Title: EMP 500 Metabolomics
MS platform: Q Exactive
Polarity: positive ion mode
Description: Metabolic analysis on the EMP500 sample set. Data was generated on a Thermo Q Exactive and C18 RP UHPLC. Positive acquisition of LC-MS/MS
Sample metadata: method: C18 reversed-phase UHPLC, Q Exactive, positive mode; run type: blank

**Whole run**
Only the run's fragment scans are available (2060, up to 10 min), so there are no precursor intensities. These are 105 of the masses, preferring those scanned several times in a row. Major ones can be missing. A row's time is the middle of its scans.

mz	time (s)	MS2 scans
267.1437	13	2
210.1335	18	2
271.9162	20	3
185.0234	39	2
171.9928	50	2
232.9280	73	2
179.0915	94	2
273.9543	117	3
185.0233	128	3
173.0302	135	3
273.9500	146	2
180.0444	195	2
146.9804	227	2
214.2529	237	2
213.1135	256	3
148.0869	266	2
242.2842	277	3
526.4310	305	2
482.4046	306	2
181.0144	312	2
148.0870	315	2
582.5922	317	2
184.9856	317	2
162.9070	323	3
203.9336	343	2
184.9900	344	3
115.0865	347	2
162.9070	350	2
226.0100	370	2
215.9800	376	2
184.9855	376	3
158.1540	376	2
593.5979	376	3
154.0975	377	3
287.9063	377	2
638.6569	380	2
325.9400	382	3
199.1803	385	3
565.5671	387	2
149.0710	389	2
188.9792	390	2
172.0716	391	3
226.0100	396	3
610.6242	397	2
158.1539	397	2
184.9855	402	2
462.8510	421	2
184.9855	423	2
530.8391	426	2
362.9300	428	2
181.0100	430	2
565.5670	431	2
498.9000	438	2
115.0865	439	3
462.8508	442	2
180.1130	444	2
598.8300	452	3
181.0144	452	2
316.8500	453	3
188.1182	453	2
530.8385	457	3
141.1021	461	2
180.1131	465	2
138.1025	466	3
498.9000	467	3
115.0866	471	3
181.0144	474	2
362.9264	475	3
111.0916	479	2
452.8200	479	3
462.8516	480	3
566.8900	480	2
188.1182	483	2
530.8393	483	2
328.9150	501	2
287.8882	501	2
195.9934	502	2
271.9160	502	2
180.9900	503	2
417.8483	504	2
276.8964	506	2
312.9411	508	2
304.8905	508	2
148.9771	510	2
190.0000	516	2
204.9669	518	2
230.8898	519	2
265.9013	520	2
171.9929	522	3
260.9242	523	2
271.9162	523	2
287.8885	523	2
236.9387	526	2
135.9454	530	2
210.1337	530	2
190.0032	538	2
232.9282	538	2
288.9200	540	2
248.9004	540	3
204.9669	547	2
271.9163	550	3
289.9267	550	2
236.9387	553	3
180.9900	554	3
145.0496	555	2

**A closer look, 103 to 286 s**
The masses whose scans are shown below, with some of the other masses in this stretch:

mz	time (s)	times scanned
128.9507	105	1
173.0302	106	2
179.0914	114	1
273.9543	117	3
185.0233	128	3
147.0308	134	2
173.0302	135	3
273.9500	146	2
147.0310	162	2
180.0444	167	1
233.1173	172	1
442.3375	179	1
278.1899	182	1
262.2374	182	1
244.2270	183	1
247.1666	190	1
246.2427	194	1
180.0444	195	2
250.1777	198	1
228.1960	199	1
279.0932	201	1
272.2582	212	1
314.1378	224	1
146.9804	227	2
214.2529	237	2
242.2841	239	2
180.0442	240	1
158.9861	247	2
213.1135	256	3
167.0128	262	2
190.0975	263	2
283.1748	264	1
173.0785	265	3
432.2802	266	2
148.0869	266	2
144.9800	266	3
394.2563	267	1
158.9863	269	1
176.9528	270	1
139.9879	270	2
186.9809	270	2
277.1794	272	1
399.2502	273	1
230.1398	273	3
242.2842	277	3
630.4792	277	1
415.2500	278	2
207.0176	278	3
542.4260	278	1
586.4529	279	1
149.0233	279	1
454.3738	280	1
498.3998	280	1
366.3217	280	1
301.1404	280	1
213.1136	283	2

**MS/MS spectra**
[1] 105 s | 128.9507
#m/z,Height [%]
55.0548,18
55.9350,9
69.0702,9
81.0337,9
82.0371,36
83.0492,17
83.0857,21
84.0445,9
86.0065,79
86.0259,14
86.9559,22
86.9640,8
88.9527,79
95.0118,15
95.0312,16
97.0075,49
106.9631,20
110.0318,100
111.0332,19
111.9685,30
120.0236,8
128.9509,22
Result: Ion formula probably C2H3Cl2O2+. The call may need more than this one scan. Much of the strong signal is not assigned to this ion.

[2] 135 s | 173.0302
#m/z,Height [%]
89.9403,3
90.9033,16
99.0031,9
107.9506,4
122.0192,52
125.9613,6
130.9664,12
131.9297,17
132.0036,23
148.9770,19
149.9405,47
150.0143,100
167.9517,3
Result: Likely inorganic or metal-containing ion. A better scan would help confirm this. Confidence 0.78.

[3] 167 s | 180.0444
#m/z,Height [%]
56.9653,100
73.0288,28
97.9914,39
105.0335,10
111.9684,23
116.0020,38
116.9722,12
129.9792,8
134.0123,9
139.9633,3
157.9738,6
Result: Reads as calcium adduct ion (CaC6H10N3O+). Confidence 0.52.

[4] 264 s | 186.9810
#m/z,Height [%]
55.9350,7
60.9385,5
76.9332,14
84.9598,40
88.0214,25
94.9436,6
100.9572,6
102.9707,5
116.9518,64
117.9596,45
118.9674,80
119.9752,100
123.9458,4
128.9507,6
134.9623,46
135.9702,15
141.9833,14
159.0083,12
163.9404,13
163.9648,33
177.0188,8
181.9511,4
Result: Likely inorganic or metal-containing ion. Confidence 0.80.

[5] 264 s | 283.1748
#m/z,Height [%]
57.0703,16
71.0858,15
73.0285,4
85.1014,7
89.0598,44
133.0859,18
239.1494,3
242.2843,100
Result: The ion is C12H27O7+. A better scan would help confirm this. Much of the strong signal is not assigned to this ion.

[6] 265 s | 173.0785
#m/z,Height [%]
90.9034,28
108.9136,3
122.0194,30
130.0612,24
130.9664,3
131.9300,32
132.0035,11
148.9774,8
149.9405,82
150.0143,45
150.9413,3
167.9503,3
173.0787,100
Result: Ion formula probably C6H14NaO4+. A better scan would help confirm this. Much of the strong signal is not assigned to this ion.

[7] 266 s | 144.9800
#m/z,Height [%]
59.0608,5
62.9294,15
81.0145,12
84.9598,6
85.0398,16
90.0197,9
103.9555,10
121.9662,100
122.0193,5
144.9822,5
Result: No confident formula. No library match.

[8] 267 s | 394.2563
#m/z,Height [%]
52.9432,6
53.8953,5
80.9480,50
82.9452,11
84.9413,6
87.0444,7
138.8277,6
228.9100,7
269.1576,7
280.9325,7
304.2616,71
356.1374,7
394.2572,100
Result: Ion formula probably C22H36NO5+. A better scan would help confirm this.

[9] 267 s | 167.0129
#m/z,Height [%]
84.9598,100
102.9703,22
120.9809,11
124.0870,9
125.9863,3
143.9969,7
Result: Likely inorganic or metal-containing ion. Confidence 0.80.

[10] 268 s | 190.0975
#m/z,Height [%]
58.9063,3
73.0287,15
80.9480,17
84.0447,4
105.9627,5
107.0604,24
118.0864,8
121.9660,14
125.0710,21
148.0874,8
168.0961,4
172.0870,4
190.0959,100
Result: Mass differences fit H2O to 172.0870, C2H2O to 148.0874. Small ions: 172.0870 C10H10N3+, 107.0604 C6H7N2+, 84.0447 C4H6NO+. No confident formula. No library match.

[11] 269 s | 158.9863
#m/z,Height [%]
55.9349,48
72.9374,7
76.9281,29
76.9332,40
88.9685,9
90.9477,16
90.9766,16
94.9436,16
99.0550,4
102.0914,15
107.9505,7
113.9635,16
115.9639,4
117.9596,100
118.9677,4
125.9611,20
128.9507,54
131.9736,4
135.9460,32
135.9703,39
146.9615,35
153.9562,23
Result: Likely inorganic or metal-containing ion. Confidence 0.80.

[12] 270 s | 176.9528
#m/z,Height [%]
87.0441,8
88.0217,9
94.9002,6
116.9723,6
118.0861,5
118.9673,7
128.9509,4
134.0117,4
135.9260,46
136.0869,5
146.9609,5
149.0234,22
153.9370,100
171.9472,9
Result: Likely inorganic or metal-containing ion. Confidence 0.80.

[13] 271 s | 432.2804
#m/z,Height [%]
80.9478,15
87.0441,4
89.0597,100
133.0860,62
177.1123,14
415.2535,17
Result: Likely Nonaethylene glycol, OCCOCCOCCOCCOCCOCCOCCOCCOCCO (C18H38O10, [M+NH4]+). Confidence 0.87. Likely class: Organooxygen compounds.
Peak formulas, by exact mass:
- 87.0441 = C4H7O2+
- 89.0597 = C4H9O2+ (*CCOCCO)
- 133.0860 = C6H13O3+ (*CCOCCOCCO)
- 177.1123 = C8H17O4+ (*CCOCCOCCOCCO)
- 415.2535 = C18H39O10+
Structure candidates for C18H38O10 [M+NH4]+, most likely first:
- Nonaethylene glycol, OCCOCCOCCOCCOCCOCCOCCOCCOCCO, p=0.87
- not listed, p=0.13

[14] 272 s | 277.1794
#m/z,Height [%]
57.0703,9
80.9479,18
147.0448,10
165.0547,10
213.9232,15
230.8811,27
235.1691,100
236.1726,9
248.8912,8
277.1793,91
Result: Ion formula probably C17H25O3+. Confidence 0.90.
Peak formulas, by exact mass:
- 57.0703 = C4H9+
- 147.0448 = C9H7O2+
- 165.0547 = C9H9O3+
- 235.1691 = C15H23O2+
- 277.1793 = C17H25O3+ (precursor)
Structure candidates for C17H24O3 [M+H]+, most likely first:
- (2,6-ditert-butyl-4-formylphenyl) acetate, CC(=O)Oc1c(C(C)(C)C)cc(C=O)cc1C(C)(C)C, p=0.20
- (3,6-ditert-butyl-2-formylphenyl) acetate, CC(=O)Oc1c(C(C)(C)C)ccc(C(C)(C)C)c1C=O, p=0.15
- 5,6-dibutoxy-2,3-dihydroinden-1-one, CCCCOc1cc2c(cc1OCCCC)C(=O)CC2, p=0.12
- not listed, p=0.53

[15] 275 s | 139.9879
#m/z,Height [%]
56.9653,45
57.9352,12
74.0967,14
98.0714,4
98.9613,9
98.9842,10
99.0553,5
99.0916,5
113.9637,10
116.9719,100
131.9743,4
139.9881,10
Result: Likely inorganic or metal-containing ion. Confidence 0.80.

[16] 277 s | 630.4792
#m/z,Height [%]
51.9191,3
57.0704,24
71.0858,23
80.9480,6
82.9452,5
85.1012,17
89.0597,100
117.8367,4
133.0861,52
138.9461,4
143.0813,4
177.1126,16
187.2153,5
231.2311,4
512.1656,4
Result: Tentatively CCCCCCCCCCCOCCOCCOCCOCCOCCOCCOCCOCCOCCOCCO or a related isomer (C31H64O11, [M+NH4]+). Confidence 0.58. Likely class: Organooxygen compounds.
Peak formulas, by exact mass:
- 57.0704 = C4H9+
- 71.0858 = C5H11+
- 85.1012 = C6H13+
- 89.0597 = C4H9O2+
- 133.0861 = C6H13O3+
- 177.1126 = C8H17O4+

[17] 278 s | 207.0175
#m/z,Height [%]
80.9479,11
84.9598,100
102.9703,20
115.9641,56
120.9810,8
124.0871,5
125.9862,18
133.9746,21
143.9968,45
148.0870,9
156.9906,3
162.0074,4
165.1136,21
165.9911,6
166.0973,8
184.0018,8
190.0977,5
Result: Likely inorganic or metal-containing ion. Confidence 0.80.

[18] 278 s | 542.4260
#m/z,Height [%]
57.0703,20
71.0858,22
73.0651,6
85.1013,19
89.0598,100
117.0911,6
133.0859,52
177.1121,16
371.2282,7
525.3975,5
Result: Tentatively CCCCCCCCCCCOCCOCCOCCOCCOCCOCCOCCOCCO or a related isomer (C27H56O9, [M+NH4]+). Confidence 0.61. Likely class: Organooxygen compounds.
Peak formulas, by exact mass:
- 57.0703 = C4H9+
- 71.0858 = C5H11+
- 73.0651 = C4H9O+
- 85.1013 = C6H13+
- 89.0598 = C4H9O2+
- 117.0911 = C6H13O2+
- 133.0859 = C6H13O3+
- 177.1121 = C8H17O4+
- 371.2282 = C16H35O9+
- 525.3975 = C27H57O9+

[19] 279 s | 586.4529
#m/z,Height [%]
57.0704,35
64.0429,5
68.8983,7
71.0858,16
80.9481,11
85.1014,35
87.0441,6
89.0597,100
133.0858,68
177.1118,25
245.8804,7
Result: Tentatively CCCCCCCCCCCOCCOCCOCCOCCOCCOCCOCCOCCOCCO or a related isomer (C29H60O10, [M+NH4]+). Confidence 0.53. Likely class: Organooxygen compounds.
Peak formulas, by exact mass:
- 57.0704 = C4H9+
- 71.0858 = C5H11+
- 85.1014 = C6H13+
- 87.0441 = C4H7O2+
- 89.0597 = C4H9O2+
- 133.0858 = C6H13O3+
- 177.1118 = C8H17O4+

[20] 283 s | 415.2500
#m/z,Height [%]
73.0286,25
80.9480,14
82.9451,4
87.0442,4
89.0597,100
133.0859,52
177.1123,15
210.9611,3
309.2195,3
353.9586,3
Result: Small ions: 133.0859 C6H13O3+, 89.0597 C4H9O2+, 73.0286 C3H5O2+. Candidate ion formulas, none certain: C22H39O5S+ 0.13. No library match.

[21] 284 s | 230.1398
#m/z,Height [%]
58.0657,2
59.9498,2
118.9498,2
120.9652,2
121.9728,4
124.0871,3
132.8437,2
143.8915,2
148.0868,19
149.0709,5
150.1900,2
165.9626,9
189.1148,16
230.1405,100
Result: The ion is C12H16N5+. A better scan would help confirm this.

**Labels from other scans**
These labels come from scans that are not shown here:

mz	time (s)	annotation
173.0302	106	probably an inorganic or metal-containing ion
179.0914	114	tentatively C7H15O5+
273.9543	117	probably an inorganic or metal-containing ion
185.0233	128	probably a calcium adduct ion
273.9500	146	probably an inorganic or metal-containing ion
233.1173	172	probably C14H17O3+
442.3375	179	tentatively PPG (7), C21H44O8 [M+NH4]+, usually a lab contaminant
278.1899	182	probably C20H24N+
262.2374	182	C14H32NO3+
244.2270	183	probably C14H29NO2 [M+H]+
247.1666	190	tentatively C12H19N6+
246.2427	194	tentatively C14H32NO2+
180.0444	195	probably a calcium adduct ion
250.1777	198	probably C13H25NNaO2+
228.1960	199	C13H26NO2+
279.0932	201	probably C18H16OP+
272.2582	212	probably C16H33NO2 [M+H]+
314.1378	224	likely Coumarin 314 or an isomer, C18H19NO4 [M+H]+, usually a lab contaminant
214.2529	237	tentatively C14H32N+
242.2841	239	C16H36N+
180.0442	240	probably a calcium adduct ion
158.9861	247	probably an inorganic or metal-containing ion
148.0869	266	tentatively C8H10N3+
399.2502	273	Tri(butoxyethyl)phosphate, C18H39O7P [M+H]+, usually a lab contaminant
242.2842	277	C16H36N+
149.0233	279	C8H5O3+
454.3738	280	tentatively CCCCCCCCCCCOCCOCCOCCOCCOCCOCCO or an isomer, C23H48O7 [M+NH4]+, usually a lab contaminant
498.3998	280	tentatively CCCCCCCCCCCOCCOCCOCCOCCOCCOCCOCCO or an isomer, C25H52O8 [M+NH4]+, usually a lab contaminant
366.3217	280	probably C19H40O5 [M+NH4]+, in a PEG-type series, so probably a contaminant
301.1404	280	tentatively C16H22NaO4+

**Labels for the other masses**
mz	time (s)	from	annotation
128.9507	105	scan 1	tentatively C2H3Cl2O2+ (the spectrum may be mixed)
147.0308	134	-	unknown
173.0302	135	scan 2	probably an inorganic or metal-containing ion
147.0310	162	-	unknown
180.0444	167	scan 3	probably a calcium adduct ion
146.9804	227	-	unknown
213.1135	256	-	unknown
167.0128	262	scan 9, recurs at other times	probably an inorganic or metal-containing ion (perhaps background, or a peak's tail)
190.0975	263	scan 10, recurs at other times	unknown (perhaps background, or a peak's tail)
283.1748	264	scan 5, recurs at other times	probably C12H27O7+ (the spectrum may be mixed) (perhaps background, or a peak's tail)
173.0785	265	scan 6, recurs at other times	tentatively C6H14NaO4+ (the spectrum may be mixed) (perhaps background, or a peak's tail)
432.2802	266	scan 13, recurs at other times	likely Nonaethylene glycol, C18H38O10 [M+NH4]+, usually a lab contaminant (perhaps background, or a peak's tail)
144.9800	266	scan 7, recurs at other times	unknown (perhaps background, or a peak's tail)
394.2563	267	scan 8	tentatively C22H36NO5+
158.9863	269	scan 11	probably an inorganic or metal-containing ion
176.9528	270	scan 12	probably an inorganic or metal-containing ion
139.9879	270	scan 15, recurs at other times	probably an inorganic or metal-containing ion (perhaps background, or a peak's tail)
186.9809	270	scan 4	probably an inorganic or metal-containing ion
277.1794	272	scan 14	tentatively C17H25O3+
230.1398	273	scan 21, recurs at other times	probably C12H16N5+ (perhaps background, or a peak's tail)
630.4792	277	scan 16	tentatively CCCCCCCCCCCOCCOCCOCCOCCOCCOCCOCCOCCOCCOCCO or an isomer, C31H64O11 [M+NH4]+, usually a lab contaminant
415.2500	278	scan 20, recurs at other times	unknown (perhaps background, or a peak's tail)
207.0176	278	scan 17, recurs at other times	probably an inorganic or metal-containing ion (perhaps background, or a peak's tail)
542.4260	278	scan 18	tentatively CCCCCCCCCCCOCCOCCOCCOCCOCCOCCOCCOCCO or an isomer, C27H56O9 [M+NH4]+, usually a lab contaminant
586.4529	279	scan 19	tentatively CCCCCCCCCCCOCCOCCOCCOCCOCCOCCOCCOCCOCCO or an isomer, C29H60O10 [M+NH4]+, usually a lab contaminant
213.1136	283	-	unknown